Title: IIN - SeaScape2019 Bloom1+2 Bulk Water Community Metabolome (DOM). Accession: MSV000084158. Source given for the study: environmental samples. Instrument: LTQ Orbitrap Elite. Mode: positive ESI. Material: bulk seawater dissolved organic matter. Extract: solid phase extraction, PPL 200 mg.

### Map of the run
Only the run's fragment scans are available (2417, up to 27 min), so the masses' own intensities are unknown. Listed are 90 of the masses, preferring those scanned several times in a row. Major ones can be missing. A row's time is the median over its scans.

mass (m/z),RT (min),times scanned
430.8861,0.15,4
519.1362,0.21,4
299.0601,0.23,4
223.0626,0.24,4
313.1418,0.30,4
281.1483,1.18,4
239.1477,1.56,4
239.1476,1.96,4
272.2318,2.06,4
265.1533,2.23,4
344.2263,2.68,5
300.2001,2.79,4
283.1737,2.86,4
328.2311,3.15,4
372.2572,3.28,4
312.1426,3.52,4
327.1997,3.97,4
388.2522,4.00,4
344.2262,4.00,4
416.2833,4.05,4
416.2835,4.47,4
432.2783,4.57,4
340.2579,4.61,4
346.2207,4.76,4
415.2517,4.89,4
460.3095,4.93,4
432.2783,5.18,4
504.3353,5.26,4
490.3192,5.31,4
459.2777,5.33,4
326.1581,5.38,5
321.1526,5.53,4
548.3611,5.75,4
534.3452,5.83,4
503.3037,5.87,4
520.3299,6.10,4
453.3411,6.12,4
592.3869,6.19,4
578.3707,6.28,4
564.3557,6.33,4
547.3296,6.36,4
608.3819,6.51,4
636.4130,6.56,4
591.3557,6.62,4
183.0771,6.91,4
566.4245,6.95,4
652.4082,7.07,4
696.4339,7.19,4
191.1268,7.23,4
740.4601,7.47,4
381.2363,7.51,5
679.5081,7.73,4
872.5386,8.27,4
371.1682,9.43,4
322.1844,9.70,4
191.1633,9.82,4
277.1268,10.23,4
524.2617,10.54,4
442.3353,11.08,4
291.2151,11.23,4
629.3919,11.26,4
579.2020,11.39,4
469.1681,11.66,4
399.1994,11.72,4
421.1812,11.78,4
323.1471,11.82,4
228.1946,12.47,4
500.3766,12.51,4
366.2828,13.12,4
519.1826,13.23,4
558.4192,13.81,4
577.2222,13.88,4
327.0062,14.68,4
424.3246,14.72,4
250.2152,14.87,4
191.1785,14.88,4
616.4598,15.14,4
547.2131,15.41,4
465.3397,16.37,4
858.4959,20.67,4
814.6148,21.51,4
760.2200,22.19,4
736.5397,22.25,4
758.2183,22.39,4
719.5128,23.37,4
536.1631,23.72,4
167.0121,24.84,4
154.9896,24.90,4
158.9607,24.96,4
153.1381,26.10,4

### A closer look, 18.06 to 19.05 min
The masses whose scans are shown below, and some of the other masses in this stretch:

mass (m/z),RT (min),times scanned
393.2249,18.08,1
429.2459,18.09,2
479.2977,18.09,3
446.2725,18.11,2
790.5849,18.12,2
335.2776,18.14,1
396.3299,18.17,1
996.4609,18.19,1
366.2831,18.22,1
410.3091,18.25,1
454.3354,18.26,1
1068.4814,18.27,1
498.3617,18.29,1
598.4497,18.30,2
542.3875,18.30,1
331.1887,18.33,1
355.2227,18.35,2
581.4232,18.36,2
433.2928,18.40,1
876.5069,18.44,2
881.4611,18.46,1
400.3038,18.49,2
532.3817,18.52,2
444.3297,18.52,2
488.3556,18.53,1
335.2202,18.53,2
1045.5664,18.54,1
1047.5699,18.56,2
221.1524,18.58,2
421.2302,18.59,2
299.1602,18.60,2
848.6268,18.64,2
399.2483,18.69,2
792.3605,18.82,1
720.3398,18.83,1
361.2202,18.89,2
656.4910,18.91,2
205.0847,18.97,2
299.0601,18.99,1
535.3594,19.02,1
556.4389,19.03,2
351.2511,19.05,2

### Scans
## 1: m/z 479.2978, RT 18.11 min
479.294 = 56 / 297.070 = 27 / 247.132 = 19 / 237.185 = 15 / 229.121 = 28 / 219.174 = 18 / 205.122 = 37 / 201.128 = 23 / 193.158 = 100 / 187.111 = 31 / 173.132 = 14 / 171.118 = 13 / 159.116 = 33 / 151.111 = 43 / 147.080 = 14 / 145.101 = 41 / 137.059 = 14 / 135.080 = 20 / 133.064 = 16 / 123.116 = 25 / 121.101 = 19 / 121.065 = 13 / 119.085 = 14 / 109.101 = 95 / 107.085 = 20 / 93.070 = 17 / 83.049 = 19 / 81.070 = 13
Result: Formula candidates: C27H43O7+ 0.65. If C27H43O7+: fragment formulas: 247.132 C15H19O3+, 237.185 C15H25O2+, 229.121 C15H17O2+, 219.174 C15H23O+, 205.122 C13H17O2+, 193.158 C13H21O+, 187.111 C13H15O+, 173.132 C13H17+, 159.116 C12H15+, 151.111 C10H15O+, 147.080 C10H11O+, 145.101 C11H13+, 137.059 C8H9O2+, 135.080 C9H11O+, 133.064 C9H9O+, 123.116 C9H15+, 121.101 C9H13+, 121.065 C8H9O+, 119.085 C9H11+, 109.101 C8H13+, 107.085 C8H11+, 93.070 C7H9+, 83.049 C5H7O+, 81.070 C6H9+. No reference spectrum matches.

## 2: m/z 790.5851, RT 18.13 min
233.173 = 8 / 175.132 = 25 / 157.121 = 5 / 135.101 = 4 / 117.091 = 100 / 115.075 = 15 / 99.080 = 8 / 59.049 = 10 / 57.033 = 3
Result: [M+NH4]+ of C39H80O14, probably CC(O)COC(C)COC(C)COC(C)COC(C)COC(C)COC(C)COC(C)COC(C)COC(C)COC(C)COC(C)COC(C)CO. (p = 0.75). Class: Organooxygen compounds.
Fragment ions: 175.132 C9H19O3+; 157.121 C9H17O2+; 117.091 C6H13O2+; 115.075 C6H11O2+; 99.080 C6H11O+; 59.049 C3H7O+
Candidates for C39H80O14 [M+NH4]+, with the chance of each: CC(O)COC(C)COC(C)COC(C)COC(C)COC(C)COC(C)COC(C)COC(C)COC(C)COC(C)COC(C)COC(C)CO (75%); other (25%)

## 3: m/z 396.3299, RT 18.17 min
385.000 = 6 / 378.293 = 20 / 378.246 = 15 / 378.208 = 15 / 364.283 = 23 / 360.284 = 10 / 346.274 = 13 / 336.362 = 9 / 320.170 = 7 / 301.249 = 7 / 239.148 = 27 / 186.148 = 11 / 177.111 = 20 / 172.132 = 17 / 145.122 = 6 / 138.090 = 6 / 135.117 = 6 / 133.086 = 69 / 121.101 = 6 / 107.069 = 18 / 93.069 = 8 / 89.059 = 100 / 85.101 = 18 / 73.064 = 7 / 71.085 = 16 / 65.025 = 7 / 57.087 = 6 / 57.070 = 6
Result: Likely formula C20H42O6 ([M+NH4]+, ion C20H46NO6+). (p = 0.79).
Fragment ions: 239.148 C10H23O6+; 186.148 C10H20NO2+; 177.111 C8H17O4+; 172.132 C9H18NO2+; 145.122 C8H17O2+; 135.117 C10H15+; 133.086 C6H13O3+; 121.101 C9H13+; 107.069 C4H11O3+; 93.069 C7H9+; 89.059 C4H9O2+; 85.101 C6H13+; 73.064 C4H9O+; 71.085 C5H11+; 57.070 C4H9+
Candidates for C20H42O6 [M+NH4]+, with the chance of each: 2-[2-[2-[2-(2-decoxyethoxy)ethoxy]ethoxy]ethoxy]ethanol, CCCCCCCCCCOCCOCCOCCOCCOCCO (38%); other (62%)

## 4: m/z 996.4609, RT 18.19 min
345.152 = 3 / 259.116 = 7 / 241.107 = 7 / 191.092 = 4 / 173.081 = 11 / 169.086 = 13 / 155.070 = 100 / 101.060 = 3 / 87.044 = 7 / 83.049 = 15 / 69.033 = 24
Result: Small ions: 173.081 C8H13O4+, 169.086 C9H13O3+, 155.070 C8H11O3+, 87.044 C4H7O2+, 83.049 C5H7O+, 69.033 C4H5O+. Formula: undetermined. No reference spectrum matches.

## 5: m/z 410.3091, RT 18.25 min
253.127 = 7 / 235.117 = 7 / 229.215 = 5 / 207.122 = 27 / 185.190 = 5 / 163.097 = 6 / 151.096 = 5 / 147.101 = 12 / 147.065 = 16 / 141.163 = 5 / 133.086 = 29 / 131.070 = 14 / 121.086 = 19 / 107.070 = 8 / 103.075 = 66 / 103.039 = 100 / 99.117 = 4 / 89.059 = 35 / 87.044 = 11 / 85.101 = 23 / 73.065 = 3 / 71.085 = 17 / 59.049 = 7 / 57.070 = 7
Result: [M+NH4]+ of C20H40O7; a weak lead is 2-[2-[2-[2-(2-decoxyethoxy)ethoxy]ethoxy]ethoxy]acetic acid, CCCCCCCCCCOCCOCCOCCOCCOCC(=O)O or something close to it. (p = 0.57). Class: Carboxylic acids and derivatives.
Fragment ions: 253.127 C10H21O7+; 229.215 C14H29O2+; 207.122 C9H19O5+; 185.190 C12H25O+; 163.097 C7H15O4+; 151.096 C6H15O4+; 147.101 C7H15O3+; 147.065 C6H11O4+; 141.163 C10H21+; 133.086 C6H13O3+; 131.070 C6H11O3+; 121.086 C5H13O3+; 107.070 C4H11O3+; 103.075 C5H11O2+; 103.039 C4H7O3+; 89.059 C4H9O2+; 87.044 C4H7O2+; 85.101 C6H13+; 71.085 C5H11+; 59.049 C3H7O+; 57.070 C4H9+

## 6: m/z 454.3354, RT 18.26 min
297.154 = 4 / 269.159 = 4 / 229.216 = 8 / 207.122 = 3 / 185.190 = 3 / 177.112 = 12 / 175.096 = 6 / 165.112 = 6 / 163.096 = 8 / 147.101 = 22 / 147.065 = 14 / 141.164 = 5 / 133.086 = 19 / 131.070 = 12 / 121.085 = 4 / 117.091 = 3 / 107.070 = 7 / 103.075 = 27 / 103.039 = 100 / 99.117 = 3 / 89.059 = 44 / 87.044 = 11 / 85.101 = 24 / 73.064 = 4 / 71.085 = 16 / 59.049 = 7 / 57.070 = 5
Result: [M+NH4]+ of C22H44O8; a weak lead is CCCCCCCCCCOCCOCCOCCOCCOCCOCC(=O)O or something close to it. (p = 0.55).
Fragment ions: 269.159 C11H25O7+; 229.216 C14H29O2+; 177.112 C8H17O4+; 175.096 C8H15O4+; 165.112 C7H17O4+; 163.096 C7H15O4+; 147.101 C7H15O3+; 147.065 C6H11O4+; 141.164 C10H21+; 133.086 C6H13O3+; 131.070 C6H11O3+; 107.070 C4H11O3+; 103.075 C5H11O2+; 103.039 C4H7O3+; 89.059 C4H9O2+; 87.044 C4H7O2+; 85.101 C6H13+; 73.064 C4H9O+; 71.085 C5H11+; 59.049 C3H7O+; 57.070 C4H9+

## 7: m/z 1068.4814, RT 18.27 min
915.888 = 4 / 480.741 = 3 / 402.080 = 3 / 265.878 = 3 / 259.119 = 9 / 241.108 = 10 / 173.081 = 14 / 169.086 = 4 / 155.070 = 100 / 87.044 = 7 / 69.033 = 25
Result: Likely formula C48H74O25 ([M+NH4]+, ion C48H78NO25+). This ion alone may not settle the call. (p = 0.84).
Fragment ions: 173.081 C8H13O4+; 155.070 C8H11O3+; 87.044 C4H7O2+; 69.033 C4H5O+

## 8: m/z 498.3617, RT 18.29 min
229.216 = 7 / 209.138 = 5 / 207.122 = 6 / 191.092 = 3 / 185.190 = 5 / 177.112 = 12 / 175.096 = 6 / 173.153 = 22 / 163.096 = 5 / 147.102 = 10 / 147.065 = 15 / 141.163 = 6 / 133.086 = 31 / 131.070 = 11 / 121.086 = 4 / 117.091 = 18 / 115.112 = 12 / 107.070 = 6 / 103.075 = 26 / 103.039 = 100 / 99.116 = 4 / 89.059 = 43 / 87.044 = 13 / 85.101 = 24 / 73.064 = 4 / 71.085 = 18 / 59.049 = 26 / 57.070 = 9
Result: [M+NH4]+ of C24H48O9; a weak lead is CCCCCCCCCCOCCOCCOCCOCCOCCOCCOCC(=O)O or something close to it. (p = 0.63).
Fragment ions: 229.216 C14H29O2+; 209.138 C9H21O5+; 207.122 C9H19O5+; 185.190 C12H25O+; 177.112 C8H17O4+; 175.096 C8H15O4+; 173.153 C10H21O2+; 163.096 C7H15O4+; 147.102 C7H15O3+; 147.065 C6H11O4+; 141.163 C10H21+; 133.086 C6H13O3+; 131.070 C6H11O3+; 121.086 C5H13O3+; 117.091 C6H13O2+; 115.112 C7H15O+; 107.070 C4H11O3+; 103.075 C5H11O2+; 103.039 C4H7O3+; 89.059 C4H9O2+; 87.044 C4H7O2+; 85.101 C6H13+; 71.085 C5H11+; 59.049 C3H7O+; 57.070 C4H9+

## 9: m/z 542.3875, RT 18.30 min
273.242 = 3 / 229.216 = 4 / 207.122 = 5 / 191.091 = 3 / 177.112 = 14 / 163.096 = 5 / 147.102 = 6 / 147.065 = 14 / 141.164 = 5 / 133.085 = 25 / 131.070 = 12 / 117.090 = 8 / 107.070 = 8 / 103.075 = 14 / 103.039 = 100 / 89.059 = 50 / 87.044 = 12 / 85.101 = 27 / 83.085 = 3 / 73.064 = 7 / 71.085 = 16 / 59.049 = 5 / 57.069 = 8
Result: [M+NH4]+ of C26H52O10; a weak lead is CCCCCCCCCCOCCOCCOCCOCCOCCOCCOCCOCC(=O)O or something close to it. (p = 0.67).
Fragment ions: 229.216 C14H29O2+; 207.122 C9H19O5+; 177.112 C8H17O4+; 163.096 C7H15O4+; 147.102 C7H15O3+; 147.065 C6H11O4+; 141.164 C10H21+; 133.085 C6H13O3+; 131.070 C6H11O3+; 117.090 C6H13O2+; 107.070 C4H11O3+; 103.075 C5H11O2+; 103.039 C4H7O3+; 89.059 C4H9O2+; 87.044 C4H7O2+; 85.101 C6H13+; 73.064 C4H9O+; 71.085 C5H11+; 59.049 C3H7O+; 57.069 C4H9+

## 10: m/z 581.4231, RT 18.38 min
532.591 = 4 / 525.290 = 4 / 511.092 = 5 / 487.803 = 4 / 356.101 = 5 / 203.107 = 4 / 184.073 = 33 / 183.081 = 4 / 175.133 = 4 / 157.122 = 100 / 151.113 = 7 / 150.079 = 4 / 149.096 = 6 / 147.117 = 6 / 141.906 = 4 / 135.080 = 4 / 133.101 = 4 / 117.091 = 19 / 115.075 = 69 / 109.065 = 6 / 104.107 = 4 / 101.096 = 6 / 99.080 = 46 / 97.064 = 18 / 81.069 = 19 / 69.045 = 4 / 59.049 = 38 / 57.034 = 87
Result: Formula candidates: C30H61O10+ 0.82. Top candidate: [M+H]+ of C30H60O10. If C30H61O10+: fragments: 175.133 C9H19O3+, 157.122 C9H17O2+, 149.096 C10H13O+, 135.080 C9H11O+, 133.101 C10H13+, 117.091 C6H13O2+, 115.075 C6H11O2+, 109.065 C7H9O+, 101.096 C6H13O+, 99.080 C6H11O+, 97.064 C6H9O+, 81.069 C6H9+, 59.049 C3H7O+, 57.034 C3H5O+. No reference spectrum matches.

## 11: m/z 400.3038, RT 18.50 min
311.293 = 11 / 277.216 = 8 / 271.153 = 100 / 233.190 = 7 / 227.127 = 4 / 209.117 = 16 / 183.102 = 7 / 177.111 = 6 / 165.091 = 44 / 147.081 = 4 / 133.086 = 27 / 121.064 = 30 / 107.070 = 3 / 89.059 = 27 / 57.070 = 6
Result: [M+NH4]+ of C22H38O5, probably Triton X-45(n=4), CC(C)(C)CC(C)(C)c1ccc(OCCOCCOCCOCCO)cc1. (p = 0.72).
Fragment ions: 311.293 C20H39O2+; 271.153 C14H23O5+ from *c1ccc(OCCOCCOCCOCCO)cc1; 227.127 C12H19O4+; 209.117 C12H17O3+; 183.102 C10H15O3+; 165.091 C10H13O2+; 147.081 C10H11O+; 121.064 C8H9O+; 57.070 C4H9+ from *C(C)(C)C
Candidates for C22H38O5 [M+NH4]+, with the chance of each: Triton X-45(n=4), CC(C)(C)CC(C)(C)c1ccc(OCCOCCOCCOCCO)cc1 (72%); CCCCCC(C)(C)c1ccc(OCCOCCOCCOCCO)cc1 (4%); other (24%)

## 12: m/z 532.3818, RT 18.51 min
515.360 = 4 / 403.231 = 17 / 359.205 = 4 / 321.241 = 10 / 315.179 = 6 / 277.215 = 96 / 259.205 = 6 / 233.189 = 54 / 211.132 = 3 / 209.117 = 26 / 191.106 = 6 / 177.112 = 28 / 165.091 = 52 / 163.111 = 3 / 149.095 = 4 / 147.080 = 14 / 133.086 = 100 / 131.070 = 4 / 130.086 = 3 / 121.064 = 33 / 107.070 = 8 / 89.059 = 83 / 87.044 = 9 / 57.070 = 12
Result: [M+NH4]+ of C28H50O8, probably CC(C)(C)CC(C)(C)c1ccc(OCCOCCOCCOCCOCCOCCOCCO)cc1. (p = 0.74). Class: Benzene and substituted derivatives.
Fragment ions: 403.231 C20H35O8+ from *c1ccc(OCCOCCOCCOCCOCCOCCOCCO)cc1; 315.179 C16H27O6+; 277.215 C18H29O2+ from *CCOCCOc1ccc(C(C)(C)CC(C)(C)C)cc1; 259.205 C18H27O+; 233.189 C16H25O+ from *CCOc1ccc(C(C)(C)CC(C)(C)C)cc1; 209.117 C12H17O3+; 191.106 C12H15O2+; 165.091 C10H13O2+; 149.095 C10H13O+; 147.080 C10H11O+; 131.070 C6H11O3+; 121.064 C8H9O+; 107.070 C4H11O3+ from *OCCOCCO; 87.044 C4H7O2+; 57.070 C4H9+ from *C(C)(C)C
Candidates for C28H50O8 [M+NH4]+, with the chance of each: CC(C)(C)CC(C)(C)c1ccc(OCCOCCOCCOCCOCCOCCOCCO)cc1 (74%); other (26%)

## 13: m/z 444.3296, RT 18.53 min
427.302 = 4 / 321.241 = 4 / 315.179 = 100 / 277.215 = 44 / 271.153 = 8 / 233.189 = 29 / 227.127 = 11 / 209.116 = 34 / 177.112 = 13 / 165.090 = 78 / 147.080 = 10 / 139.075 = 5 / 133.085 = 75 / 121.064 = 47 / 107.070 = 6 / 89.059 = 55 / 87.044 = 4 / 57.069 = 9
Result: [M+NH4]+ of C24H42O6, probably CC(C)(C)CC(C)(C)c1ccc(OCCOCCOCCOCCOCCO)cc1. (p = 0.76).
Fragment ions: 315.179 C16H27O6+ from *c1ccc(OCCOCCOCCOCCOCCO)cc1; 271.153 C14H23O5+; 233.189 C16H25O+ from *CCOc1ccc(C(C)(C)CC(C)(C)C)cc1; 227.127 C12H19O4+; 209.116 C12H17O3+; 165.090 C10H13O2+; 147.080 C10H11O+; 139.075 C8H11O2+; 121.064 C8H9O+; 107.070 C4H11O3+ from *OCCOCCO; 57.069 C4H9+ from *C(C)(C)C
Candidates for C24H42O6 [M+NH4]+, with the chance of each: CC(C)(C)CC(C)(C)c1ccc(OCCOCCOCCOCCOCCO)cc1 (76%); other (24%)

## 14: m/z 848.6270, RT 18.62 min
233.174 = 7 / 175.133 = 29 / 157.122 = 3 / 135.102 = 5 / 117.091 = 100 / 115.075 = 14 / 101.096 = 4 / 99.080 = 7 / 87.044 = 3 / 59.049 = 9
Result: [M+NH4]+ of C42H86O15, probably CC(O)COC(C)COC(C)COC(C)COC(C)COC(C)COC(C)COC(C)COC(C)COC(C)COC(C)COC(C)COC(C)COC(C)CO. (p = 0.77). Class: Organooxygen compounds.
Fragment ions: 233.174 C12H25O4+; 175.133 C9H19O3+; 135.102 C6H15O3+; 117.091 C6H13O2+; 115.075 C6H11O2+; 101.096 C6H13O+; 99.080 C6H11O+; 59.049 C3H7O+
Candidates for C42H86O15 [M+NH4]+, with the chance of each: CC(O)COC(C)COC(C)COC(C)COC(C)COC(C)COC(C)COC(C)COC(C)COC(C)COC(C)COC(C)COC(C)COC(C)CO (77%); other (23%)

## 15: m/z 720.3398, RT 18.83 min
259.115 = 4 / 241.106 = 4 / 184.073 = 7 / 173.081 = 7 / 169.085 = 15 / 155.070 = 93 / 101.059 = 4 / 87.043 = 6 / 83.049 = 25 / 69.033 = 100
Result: Small ions: 169.085 C9H13O3+, 155.070 C8H11O3+, 83.049 C5H7O+, 69.033 C4H5O+. Formula: undetermined. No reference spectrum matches.

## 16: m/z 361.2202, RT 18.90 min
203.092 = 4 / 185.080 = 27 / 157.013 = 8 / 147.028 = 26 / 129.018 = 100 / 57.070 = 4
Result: [M+H]+ of C18H32O7, probably Tributyl citrate, CCCCOC(=O)CC(O)(CC(=O)OCCCC)C(=O)OCCCC. (p = 0.81). Class: Carboxylic acids and derivatives.
Fragment ions: 185.080 C9H13O4+; 157.013 C6H5O5+; 147.028 C5H7O5+; 129.018 C5H5O4+
Candidates for C18H32O7 [M+H]+, with the chance of each: Tributyl citrate, CCCCOC(=O)CC(O)(CC(=O)OCCCC)C(=O)OCCCC (81%); tris(2-methylpropyl) 2-hydroxypropane-1,2,3-tricarboxylate, CC(C)COC(=O)CC(O)(CC(=O)OCC(C)C)C(=O)OCC(C)C (5%); other (14%)

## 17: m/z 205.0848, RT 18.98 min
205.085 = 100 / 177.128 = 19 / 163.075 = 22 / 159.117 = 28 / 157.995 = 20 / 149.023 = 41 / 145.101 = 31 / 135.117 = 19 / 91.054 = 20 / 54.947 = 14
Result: Composition C12H13O3+; not identified further. (p = 0.98).
Fragment ions: 205.085 C12H13O3+ precursor; 163.075 C10H11O2+; 149.023 C8H5O3+; 91.054 C7H7+

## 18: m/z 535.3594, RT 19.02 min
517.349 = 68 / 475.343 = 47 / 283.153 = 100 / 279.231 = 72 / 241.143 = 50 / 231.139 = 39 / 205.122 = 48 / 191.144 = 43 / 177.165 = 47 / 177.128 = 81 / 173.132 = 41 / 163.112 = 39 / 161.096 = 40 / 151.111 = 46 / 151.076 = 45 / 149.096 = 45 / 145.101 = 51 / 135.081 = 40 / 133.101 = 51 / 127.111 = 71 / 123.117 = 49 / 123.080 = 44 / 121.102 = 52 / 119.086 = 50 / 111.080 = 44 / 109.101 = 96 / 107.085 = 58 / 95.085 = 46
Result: Ion formula probably C31H51O7+. (p = 0.84).
Fragment ions: 517.349 C31H49O6+; 283.153 C15H23O5+; 279.231 C18H31O2+; 241.143 C13H21O4+; 205.122 C13H17O2+; 177.128 C12H17O+; 173.132 C13H17+; 163.112 C11H15O+; 161.096 C11H13O+; 151.111 C10H15O+; 151.076 C9H11O2+; 149.096 C10H13O+; 145.101 C11H13+; 135.081 C9H11O+; 133.101 C10H13+; 127.111 C8H15O+; 123.117 C9H15+; 123.080 C8H11O+; 121.102 C9H13+; 119.086 C9H11+; 111.080 C7H11O+; 109.101 C8H13+; 107.085 C8H11+; 95.085 C7H11+

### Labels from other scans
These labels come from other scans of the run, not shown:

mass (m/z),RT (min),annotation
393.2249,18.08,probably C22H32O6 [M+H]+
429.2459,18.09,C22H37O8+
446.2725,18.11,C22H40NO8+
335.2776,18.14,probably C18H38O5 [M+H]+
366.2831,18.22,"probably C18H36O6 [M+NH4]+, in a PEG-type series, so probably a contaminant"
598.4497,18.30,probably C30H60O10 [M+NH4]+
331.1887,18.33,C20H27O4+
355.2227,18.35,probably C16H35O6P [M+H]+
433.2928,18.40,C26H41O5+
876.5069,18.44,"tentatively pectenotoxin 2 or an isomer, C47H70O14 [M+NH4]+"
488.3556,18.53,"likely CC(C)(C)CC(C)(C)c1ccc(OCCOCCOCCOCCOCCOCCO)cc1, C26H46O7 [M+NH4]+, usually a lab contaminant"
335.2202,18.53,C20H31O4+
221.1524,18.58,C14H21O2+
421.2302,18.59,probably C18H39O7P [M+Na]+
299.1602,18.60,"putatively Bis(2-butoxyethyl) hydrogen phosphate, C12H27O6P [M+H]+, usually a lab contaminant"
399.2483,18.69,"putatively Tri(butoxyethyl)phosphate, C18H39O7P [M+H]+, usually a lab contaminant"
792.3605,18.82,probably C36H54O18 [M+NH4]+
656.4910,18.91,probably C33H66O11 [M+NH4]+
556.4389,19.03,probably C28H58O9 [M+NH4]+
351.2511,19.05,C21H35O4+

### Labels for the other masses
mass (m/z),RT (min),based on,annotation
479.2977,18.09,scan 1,unknown
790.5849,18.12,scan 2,"likely CC(O)COC(C)COC(C)COC(C)COC(C)COC(C)COC(C)COC(C)COC(C)COC(C)COC(C)COC(C)COC(C)CO, C39H80O14 [M+NH4]+, usually a lab contaminant"
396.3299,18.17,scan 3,probably C20H42O6 [M+NH4]+
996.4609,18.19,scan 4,unknown
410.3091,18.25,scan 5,"tentatively 2-[2-[2-[2-(2-decoxyethoxy)ethoxy]ethoxy]ethoxy]acetic acid or an isomer, C20H40O7 [M+NH4]+, usually a lab contaminant"
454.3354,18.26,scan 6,"tentatively CCCCCCCCCCOCCOCCOCCOCCOCCOCC(=O)O or an isomer, C22H44O8 [M+NH4]+, usually a lab contaminant"
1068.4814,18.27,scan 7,probably C48H74O25 [M+NH4]+
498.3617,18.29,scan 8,"tentatively CCCCCCCCCCOCCOCCOCCOCCOCCOCCOCC(=O)O or an isomer, C24H48O9 [M+NH4]+, usually a lab contaminant"
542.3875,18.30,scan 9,"tentatively CCCCCCCCCCOCCOCCOCCOCCOCCOCCOCCOCC(=O)O or an isomer, C26H52O10 [M+NH4]+, usually a lab contaminant"
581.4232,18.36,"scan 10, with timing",probably [M+H]+ of the molecule that gives 598.4497 (C30H60O10)
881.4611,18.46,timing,probably [M+Na]+ of the molecule that gives 876.5069 (tentatively pectenotoxin 2 or an isomer)
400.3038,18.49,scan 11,"likely Triton X-45(n=4), C22H38O5 [M+NH4]+, usually a lab contaminant"
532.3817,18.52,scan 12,"likely CC(C)(C)CC(C)(C)c1ccc(OCCOCCOCCOCCOCCOCCOCCO)cc1, C28H50O8 [M+NH4]+, usually a lab contaminant"
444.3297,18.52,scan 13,"likely CC(C)(C)CC(C)(C)c1ccc(OCCOCCOCCOCCOCCO)cc1, C24H42O6 [M+NH4]+, usually a lab contaminant"
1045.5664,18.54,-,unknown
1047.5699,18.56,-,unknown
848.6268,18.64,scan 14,"likely CC(O)COC(C)COC(C)COC(C)COC(C)COC(C)COC(C)COC(C)COC(C)COC(C)COC(C)COC(C)COC(C)COC(C)CO, C42H86O15 [M+NH4]+, usually a lab contaminant"
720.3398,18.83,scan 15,unknown
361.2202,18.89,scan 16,"likely Tributyl citrate, C18H32O7 [M+H]+, usually a lab contaminant"
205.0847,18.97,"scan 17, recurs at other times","C12H13O3+ (perhaps background, or a peak's tail)"
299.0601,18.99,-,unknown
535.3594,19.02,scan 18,tentatively C31H51O7+

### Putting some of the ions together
- At 18.30 min, 2 masses probably come from one molecule, C30H60O10: 598.4497 [M+NH4]+ and 581.4232 [M+H]+.
- At 18.44 min, 2 masses probably come from one molecule, tentatively pectenotoxin 2 or an isomer (C47H70O14): 876.5069 [M+NH4]+ and 881.4611 [M+Na]+.